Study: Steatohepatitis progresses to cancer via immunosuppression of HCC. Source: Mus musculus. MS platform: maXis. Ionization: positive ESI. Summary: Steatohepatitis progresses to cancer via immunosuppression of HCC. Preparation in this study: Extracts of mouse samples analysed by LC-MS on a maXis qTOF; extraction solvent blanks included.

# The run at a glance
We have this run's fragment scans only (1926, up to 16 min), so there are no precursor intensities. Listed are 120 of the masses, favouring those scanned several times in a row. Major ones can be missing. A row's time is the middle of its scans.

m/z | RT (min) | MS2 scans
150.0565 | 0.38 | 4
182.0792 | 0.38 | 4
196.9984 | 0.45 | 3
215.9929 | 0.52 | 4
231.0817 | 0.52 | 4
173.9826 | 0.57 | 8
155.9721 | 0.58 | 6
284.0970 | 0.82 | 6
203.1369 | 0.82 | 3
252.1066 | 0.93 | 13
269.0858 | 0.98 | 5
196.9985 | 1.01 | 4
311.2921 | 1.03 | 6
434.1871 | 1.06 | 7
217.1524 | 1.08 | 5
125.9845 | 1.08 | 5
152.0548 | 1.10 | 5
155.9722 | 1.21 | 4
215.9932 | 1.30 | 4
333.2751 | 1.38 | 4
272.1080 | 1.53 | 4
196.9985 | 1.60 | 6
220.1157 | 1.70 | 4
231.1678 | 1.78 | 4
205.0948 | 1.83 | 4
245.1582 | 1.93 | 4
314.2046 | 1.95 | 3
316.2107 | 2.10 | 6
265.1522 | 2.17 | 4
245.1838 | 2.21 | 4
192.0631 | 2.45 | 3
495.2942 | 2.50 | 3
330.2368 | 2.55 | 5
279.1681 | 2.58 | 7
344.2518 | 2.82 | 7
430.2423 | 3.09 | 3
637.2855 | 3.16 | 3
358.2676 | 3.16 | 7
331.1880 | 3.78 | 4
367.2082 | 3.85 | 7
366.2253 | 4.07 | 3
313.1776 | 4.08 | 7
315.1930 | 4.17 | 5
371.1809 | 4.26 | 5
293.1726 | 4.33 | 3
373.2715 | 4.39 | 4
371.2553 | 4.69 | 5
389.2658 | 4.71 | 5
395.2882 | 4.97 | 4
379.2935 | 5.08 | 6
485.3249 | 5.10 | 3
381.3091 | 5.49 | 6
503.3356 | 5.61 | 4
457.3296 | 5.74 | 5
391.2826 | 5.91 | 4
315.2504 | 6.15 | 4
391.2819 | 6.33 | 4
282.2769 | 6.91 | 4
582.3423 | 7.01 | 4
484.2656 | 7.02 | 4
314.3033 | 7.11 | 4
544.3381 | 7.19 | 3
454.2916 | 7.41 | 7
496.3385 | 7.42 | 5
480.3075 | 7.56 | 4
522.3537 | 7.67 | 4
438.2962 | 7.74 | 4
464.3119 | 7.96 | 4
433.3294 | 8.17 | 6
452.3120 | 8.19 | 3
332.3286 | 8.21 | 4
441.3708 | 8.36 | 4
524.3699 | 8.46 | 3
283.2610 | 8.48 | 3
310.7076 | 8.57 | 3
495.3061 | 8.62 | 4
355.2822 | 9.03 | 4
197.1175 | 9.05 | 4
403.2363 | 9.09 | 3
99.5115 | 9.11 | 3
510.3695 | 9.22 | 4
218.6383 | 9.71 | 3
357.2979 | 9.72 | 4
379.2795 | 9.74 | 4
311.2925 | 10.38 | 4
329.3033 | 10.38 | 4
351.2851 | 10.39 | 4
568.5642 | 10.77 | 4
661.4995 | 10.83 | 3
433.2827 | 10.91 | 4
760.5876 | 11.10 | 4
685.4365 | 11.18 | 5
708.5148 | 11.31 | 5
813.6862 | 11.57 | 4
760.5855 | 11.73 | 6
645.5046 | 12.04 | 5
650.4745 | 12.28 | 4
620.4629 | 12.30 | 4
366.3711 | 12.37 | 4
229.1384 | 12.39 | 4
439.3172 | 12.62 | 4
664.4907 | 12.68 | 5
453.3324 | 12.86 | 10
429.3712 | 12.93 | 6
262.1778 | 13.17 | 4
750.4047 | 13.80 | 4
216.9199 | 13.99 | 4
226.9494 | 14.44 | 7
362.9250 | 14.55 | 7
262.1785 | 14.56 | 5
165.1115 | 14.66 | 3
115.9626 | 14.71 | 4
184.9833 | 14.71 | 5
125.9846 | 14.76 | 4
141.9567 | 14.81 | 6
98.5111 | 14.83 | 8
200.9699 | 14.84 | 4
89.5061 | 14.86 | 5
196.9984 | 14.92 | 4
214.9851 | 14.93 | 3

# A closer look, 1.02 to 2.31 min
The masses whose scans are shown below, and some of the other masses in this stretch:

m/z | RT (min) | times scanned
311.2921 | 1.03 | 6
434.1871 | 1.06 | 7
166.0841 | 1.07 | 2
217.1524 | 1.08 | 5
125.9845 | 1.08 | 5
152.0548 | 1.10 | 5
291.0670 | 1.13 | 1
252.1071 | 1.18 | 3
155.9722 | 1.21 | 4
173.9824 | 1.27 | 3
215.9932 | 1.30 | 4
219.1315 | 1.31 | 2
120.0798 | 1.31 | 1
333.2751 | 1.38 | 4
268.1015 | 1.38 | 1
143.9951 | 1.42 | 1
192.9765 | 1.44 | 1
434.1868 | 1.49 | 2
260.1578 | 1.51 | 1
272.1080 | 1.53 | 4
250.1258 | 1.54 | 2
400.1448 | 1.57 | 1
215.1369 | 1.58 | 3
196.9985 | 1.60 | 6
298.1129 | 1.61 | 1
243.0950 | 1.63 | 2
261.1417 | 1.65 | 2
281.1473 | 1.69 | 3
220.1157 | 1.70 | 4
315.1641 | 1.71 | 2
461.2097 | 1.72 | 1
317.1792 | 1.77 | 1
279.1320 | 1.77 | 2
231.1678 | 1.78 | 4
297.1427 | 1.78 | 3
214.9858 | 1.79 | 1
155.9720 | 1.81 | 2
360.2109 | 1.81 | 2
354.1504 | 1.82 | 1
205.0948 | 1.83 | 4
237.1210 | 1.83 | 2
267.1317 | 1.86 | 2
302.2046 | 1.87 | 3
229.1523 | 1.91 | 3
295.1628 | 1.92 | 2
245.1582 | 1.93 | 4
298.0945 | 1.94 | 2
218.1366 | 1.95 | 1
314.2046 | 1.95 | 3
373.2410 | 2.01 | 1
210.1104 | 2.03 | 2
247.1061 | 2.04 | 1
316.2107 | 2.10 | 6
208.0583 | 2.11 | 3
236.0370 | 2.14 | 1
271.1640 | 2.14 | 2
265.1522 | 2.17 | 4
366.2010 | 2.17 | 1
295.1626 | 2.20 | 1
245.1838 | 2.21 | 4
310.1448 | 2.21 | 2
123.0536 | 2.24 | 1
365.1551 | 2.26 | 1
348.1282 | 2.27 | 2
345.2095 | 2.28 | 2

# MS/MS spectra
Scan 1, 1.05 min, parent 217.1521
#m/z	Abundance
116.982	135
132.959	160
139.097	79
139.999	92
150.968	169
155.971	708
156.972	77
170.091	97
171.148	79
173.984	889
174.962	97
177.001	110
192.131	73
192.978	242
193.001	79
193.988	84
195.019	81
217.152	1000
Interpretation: Tentative composition C10H21N2O3+. A better scan would help confirm this. Much of the strong signal is not assigned to this ion.

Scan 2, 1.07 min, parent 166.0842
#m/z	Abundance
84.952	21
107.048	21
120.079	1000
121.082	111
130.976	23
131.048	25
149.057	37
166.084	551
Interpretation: Mass differences fit CH2O2 to 120.079. Candidate ion formulas, none certain: C7H13NNaO2+ 0.13.

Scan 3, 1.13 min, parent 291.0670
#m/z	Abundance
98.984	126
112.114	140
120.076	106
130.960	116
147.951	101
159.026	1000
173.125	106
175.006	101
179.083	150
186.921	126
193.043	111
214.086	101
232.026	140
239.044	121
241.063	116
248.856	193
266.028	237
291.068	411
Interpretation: Composition C10H12N4NaO5+; not identified further. This ion alone may not settle the call.

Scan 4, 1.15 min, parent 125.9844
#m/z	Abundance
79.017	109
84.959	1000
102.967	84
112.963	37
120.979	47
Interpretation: Probably not a sample metabolite as such: calcium adduct ion, CaC3H4NO2+.

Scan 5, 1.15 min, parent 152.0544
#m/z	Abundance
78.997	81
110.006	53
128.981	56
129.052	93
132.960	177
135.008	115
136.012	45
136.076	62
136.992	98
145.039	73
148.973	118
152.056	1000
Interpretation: Composition C4H10NO5+; not identified further. A better scan would help confirm this.

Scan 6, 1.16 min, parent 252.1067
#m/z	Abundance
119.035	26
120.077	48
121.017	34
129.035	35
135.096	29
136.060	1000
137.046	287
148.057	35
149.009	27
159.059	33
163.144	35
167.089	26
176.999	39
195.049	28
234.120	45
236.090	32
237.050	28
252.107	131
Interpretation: Composition C10H14N5O3+; not identified further. A better scan would help confirm this.
Candidates for C10H13N5O3 [M+H]+, with the chance of each: Deoxyadenosine, Nc1ncnc2c1ncn2C1CC(O)C(CO)O1, p=20%; cordycepin, Nc1ncnc2c1ncn2C1OC(CO)CC1O, p=12%; Oxetanocin A, Nc1ncnc2c1ncn2C1OC(CO)C1CO, p=4%; none of these, p=64%
Assigned peaks: 120.077 C3H10N3O2+; 137.046 C5H5N4O+; 252.107 C10H14N5O3+ precursor

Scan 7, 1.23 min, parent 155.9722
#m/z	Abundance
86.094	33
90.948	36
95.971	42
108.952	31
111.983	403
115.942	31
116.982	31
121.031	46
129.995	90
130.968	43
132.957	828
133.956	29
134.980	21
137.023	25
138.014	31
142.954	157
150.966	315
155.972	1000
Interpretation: Reads as inorganic or metal-containing ion.

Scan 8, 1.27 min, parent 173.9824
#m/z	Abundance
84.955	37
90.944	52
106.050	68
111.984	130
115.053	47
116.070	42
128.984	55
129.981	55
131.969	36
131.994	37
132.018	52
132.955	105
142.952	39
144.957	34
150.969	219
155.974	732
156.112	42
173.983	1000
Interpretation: Reads as inorganic or metal-containing ion.

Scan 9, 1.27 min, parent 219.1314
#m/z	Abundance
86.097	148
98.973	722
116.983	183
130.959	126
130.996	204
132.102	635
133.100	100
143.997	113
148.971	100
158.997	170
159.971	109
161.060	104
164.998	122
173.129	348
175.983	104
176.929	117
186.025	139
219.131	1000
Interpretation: Composition C9H19N2O4+; not identified further. A better scan would help confirm this.

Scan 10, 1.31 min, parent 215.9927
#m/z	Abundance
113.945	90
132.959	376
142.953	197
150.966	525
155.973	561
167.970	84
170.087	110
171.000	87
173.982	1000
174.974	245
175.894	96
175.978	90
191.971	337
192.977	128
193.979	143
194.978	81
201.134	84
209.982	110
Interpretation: Reads as inorganic or metal-containing ion. A better scan would help confirm this.

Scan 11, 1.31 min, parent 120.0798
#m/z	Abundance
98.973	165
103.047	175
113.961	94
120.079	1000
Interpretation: Tentative composition C8H10N+. Possibly formed in the source.

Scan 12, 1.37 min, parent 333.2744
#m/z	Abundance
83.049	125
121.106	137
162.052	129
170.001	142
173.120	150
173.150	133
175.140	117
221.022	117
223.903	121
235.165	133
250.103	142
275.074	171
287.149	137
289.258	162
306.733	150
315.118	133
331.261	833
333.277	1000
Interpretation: Candidate ion formulas, none certain: C17H37N2O4+ 0.10.

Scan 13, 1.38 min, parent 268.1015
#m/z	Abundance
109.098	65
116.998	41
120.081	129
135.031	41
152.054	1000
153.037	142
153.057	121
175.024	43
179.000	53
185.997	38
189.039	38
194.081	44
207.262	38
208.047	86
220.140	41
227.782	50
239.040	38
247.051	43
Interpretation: C10H14N5O4+; most likely C10H13N5O4 as [M+H]+. No structure assigned. A better scan would help confirm this.
Candidates for C10H13N5O4 [M+H]+, with the chance of each: 2'-Deoxyguanosine, N=c1nc(O)c2ncn(C3CC(O)C(CO)O3)c2[nH]1, p=16%; Oxetanocin G, N=c1nc(O)c2ncn(C3OC(CO)C3CO)c2[nH]1, p=6%; Nc1nc(=O)c2ncn(C3OC(CO)CC3O)c2[nH]1, p=4%; none of these, p=74%
Assigned peaks: 120.081 C8H10N+; 208.047 C7H6N5O3+ loss of C3H8O

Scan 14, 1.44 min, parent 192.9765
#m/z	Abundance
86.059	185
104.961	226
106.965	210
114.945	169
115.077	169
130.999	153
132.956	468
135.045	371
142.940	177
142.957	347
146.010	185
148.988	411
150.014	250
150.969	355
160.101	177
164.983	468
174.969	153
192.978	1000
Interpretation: Mass differences fit C2H4O2 to 132.956.

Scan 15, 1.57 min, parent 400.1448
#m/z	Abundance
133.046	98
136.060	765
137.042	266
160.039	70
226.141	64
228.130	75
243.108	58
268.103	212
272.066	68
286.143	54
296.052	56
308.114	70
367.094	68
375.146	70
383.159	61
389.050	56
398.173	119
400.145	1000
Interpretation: C15H22N5O8+; most likely C15H21N5O8 as [M+H]+. No structure assigned. A better scan would help confirm this.
Candidates for C15H21N5O8 [M+H]+, with the chance of each: Nc1ncnc2c1ncn2C1OC(COC2OC(CO)C(O)C2O)C(O)C1O, p=25%; Nc1ncnc2c1ncn2C1OC(CO)C(OC2OC(CO)C(O)C2O)C1O, p=13%; Nc1ncnc2c1ncn2C1OC(CO)C(O)C1OC1OC(CO)C(O)C1O, p=8%; Nc1ncnc2c1ncn2C1OC(COC2OCC(O)C(O)C2O)C(O)C1O, p=3%; OCC1OC(Nc2ncnc3c2ncn3C2OC(CO)C(O)C2O)C(O)C1O, p=3%; none of these, p=48%
Assigned peaks: 160.039 C9H6NO2+; 272.066 C13H10N3O4+; 296.052 C11H10N3O7+; 400.145 C15H22N5O8+ precursor

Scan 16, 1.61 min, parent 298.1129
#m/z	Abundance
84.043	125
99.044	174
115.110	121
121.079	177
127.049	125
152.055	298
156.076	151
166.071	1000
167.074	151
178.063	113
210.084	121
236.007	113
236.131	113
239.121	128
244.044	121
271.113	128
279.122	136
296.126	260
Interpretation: Mass differences fit C5H8O4 to 166.071, C6H10O4 to 152.055.

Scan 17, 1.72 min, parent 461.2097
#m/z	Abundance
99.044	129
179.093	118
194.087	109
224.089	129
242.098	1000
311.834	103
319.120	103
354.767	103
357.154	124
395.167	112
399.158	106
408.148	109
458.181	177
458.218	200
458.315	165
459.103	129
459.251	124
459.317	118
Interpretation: C18H34N2NaO10+; most likely C9H17NO5 as [2M+Na]+. No structure assigned. This ion alone may not settle the call.
Assigned peaks: 99.044 C5H7O2+; 179.093 C7H15O5+; 224.089 C9H15NNaO4+; 319.120 C17H19O6+; 399.158 C17H28NaO9+ loss of CH6N2O

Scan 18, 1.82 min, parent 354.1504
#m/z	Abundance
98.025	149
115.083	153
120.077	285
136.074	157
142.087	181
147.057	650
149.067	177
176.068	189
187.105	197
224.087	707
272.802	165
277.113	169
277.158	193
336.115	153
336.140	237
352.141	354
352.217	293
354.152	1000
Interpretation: Mass differences fit H2O to 336.140. By mass alone: 98.025 C4H4NO2+.

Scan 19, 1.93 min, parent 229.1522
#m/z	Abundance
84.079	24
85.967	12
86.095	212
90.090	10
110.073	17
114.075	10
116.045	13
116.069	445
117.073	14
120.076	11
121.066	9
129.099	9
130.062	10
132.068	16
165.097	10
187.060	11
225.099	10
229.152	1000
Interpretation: C11H21N2O3+; most likely C11H20N2O3 as [M+H]+. No structure assigned. Class: Carboxylic acids and derivatives.
Candidates for C11H20N2O3 [M+H]+, with the chance of each: H-Ile-Pro-OH, CCC(C)C(N)C(=O)N1CCCC1C(=O)O, p=18%; Leucylproline, CC(C)CC(N)C(=O)N1CCCC1C(=O)O, p=14%; none of these, p=68%
Assigned peaks: 84.079 C5H10N+; 86.095 C5H12N+; 116.069 C5H10NO2+; 229.152 C11H21N2O3+ precursor

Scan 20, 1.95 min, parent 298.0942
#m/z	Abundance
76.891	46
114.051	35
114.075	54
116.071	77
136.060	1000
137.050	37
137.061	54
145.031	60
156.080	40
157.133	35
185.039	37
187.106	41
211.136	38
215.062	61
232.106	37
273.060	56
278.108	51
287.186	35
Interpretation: [M+H]+ of C11H15N5O3S; best candidate, uncertain: 5'-methylthioadenosine, CSCC1OC(n2cnc3c(N)ncnc32)C(O)C1O. A better scan would help confirm this.
Candidates for C11H15N5O3S [M+H]+, with the chance of each: 5'-methylthioadenosine, CSCC1OC(n2cnc3c(N)ncnc32)C(O)C1O, p=68%; none of these, p=32%
Assigned peaks: 116.071 C5H10NO2+; 136.060 C5H6N5+; 145.031 C6H9O2S+

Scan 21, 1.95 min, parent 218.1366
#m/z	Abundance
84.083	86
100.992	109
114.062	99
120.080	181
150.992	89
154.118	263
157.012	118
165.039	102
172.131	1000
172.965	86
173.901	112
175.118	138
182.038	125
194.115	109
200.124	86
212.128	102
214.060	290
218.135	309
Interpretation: Composition C10H20NO4+; not identified further. A better scan would help confirm this.

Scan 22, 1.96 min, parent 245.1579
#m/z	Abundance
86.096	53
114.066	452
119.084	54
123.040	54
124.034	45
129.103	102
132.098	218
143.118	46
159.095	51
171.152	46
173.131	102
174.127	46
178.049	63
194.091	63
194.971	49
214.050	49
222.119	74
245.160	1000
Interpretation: Tentative composition C10H21N4O3+. A better scan would help confirm this.

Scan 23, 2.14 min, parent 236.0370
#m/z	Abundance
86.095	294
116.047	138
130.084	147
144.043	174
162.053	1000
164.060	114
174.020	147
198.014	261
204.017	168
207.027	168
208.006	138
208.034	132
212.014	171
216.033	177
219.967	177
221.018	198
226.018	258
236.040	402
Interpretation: Mass differences fit C2H4 to 208.006.

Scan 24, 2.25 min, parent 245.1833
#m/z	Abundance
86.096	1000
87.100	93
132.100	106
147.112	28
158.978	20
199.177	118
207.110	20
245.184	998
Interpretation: C12H25N2O3+; most likely C12H24N2O3 as [M+H]+. No structure assigned. Class: Carboxylic acids and derivatives. A better scan would help confirm this.
Candidates for C12H24N2O3 [M+H]+, with the chance of each: Leucylleucine, CC(C)CC(N)C(=O)NC(CC(C)C)C(=O)O, p=23%; H-Leu-Ile-OH, CCC(C)C(NC(=O)C(N)CC(C)C)C(=O)O, p=10%; H-Ile-Leu-OH, CCC(C)C(N)C(=O)NC(CC(C)C)C(=O)O, p=4%; none of these, p=63%
Assigned peaks: 86.096 C5H12N+; 245.184 C12H25N2O3+ precursor

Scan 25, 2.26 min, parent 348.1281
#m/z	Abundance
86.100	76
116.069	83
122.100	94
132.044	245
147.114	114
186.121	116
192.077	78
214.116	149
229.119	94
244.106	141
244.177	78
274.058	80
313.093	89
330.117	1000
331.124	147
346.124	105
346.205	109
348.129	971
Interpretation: Tentative composition C17H19N2O6+. What was isolated is the M+1 isotope of that ion.

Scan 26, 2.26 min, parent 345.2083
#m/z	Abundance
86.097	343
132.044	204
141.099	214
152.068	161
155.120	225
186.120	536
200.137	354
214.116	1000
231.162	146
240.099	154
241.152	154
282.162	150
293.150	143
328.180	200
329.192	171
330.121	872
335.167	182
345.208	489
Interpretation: Mass differences fit NH3 to 328.180. By mass alone: 86.097 C5H12N+. Possible markers: 86.097 (leucine or isoleucine immonium).

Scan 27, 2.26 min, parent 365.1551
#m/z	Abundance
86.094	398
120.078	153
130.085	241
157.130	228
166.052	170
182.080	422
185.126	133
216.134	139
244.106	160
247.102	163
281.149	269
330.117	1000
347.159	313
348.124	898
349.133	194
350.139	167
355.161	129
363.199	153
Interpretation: Mass differences fit H2O + NH3 to 330.117.

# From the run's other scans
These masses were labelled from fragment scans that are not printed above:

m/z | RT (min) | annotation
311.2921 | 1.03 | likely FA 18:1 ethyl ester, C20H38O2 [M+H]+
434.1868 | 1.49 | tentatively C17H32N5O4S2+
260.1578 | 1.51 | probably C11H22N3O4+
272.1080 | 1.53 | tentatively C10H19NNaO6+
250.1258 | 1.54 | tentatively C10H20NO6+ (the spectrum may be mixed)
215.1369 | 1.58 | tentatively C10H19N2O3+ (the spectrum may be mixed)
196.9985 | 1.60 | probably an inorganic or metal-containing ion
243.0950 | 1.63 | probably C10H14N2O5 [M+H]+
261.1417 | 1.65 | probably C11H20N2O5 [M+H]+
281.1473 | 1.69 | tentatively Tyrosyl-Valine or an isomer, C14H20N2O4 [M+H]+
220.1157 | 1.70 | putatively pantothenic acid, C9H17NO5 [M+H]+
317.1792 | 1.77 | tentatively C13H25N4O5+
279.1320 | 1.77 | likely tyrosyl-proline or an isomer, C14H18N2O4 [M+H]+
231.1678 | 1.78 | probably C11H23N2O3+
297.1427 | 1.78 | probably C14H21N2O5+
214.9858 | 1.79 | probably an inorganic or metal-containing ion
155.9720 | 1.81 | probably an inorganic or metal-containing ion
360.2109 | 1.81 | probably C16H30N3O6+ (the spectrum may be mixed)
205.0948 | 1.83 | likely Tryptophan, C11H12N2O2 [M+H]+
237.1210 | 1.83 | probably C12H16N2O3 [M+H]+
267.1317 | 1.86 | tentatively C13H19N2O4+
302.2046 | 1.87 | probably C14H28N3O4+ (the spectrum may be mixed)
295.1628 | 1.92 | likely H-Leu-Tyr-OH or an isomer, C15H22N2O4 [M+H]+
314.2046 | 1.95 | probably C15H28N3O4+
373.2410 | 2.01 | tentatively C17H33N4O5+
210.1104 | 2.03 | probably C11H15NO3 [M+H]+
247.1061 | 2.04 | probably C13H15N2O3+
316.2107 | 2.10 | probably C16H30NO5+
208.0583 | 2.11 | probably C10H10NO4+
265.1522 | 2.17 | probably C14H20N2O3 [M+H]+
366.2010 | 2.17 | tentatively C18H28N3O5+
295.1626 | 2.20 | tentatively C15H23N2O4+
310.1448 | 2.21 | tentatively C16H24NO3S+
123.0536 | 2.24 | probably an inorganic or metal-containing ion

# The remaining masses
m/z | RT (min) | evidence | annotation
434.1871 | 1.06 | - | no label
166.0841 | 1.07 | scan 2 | no label
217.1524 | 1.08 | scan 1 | tentatively C10H21N2O3+ (the spectrum may be mixed)
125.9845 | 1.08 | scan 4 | probably a calcium adduct ion
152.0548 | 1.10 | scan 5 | probably C4H10NO5+
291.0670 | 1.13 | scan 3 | probably C10H12N4NaO5+
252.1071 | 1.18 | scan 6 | probably C10H14N5O3+
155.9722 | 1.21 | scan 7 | probably an inorganic or metal-containing ion
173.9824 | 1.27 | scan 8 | probably an inorganic or metal-containing ion
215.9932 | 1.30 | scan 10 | probably an inorganic or metal-containing ion
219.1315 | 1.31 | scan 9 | probably C9H19N2O4+
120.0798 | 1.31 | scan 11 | tentatively C8H10N+
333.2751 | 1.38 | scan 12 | no label
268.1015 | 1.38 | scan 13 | probably C10H13N5O4 [M+H]+
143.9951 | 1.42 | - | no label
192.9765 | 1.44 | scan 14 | no label
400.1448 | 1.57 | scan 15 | probably C15H21N5O8 [M+H]+
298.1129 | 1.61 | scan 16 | no label
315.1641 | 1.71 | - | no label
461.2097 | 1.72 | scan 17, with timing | probably [2M+Na]+ of the molecule that gives 220.1157 (putatively pantothenic acid)
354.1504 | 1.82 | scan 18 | no label
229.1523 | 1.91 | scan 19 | probably C11H20N2O3 [M+H]+
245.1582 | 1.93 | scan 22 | tentatively C10H21N4O3+
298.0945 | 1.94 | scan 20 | tentatively 5'-methylthioadenosine, C11H15N5O3S [M+H]+
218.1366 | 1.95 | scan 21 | probably C10H20NO4+
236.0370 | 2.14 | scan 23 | no label
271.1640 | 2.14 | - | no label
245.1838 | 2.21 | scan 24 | probably C12H24N2O3 [M+H]+
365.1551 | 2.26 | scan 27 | no label
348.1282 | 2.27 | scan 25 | perhaps an isotope peak of C17H19N2O6+
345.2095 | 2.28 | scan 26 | no label

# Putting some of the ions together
- At 1.70 min, 2 masses probably come from one molecule, putatively pantothenic acid (C9H17NO5): 220.1157 [M+H]+ and 461.2097 [2M+Na]+.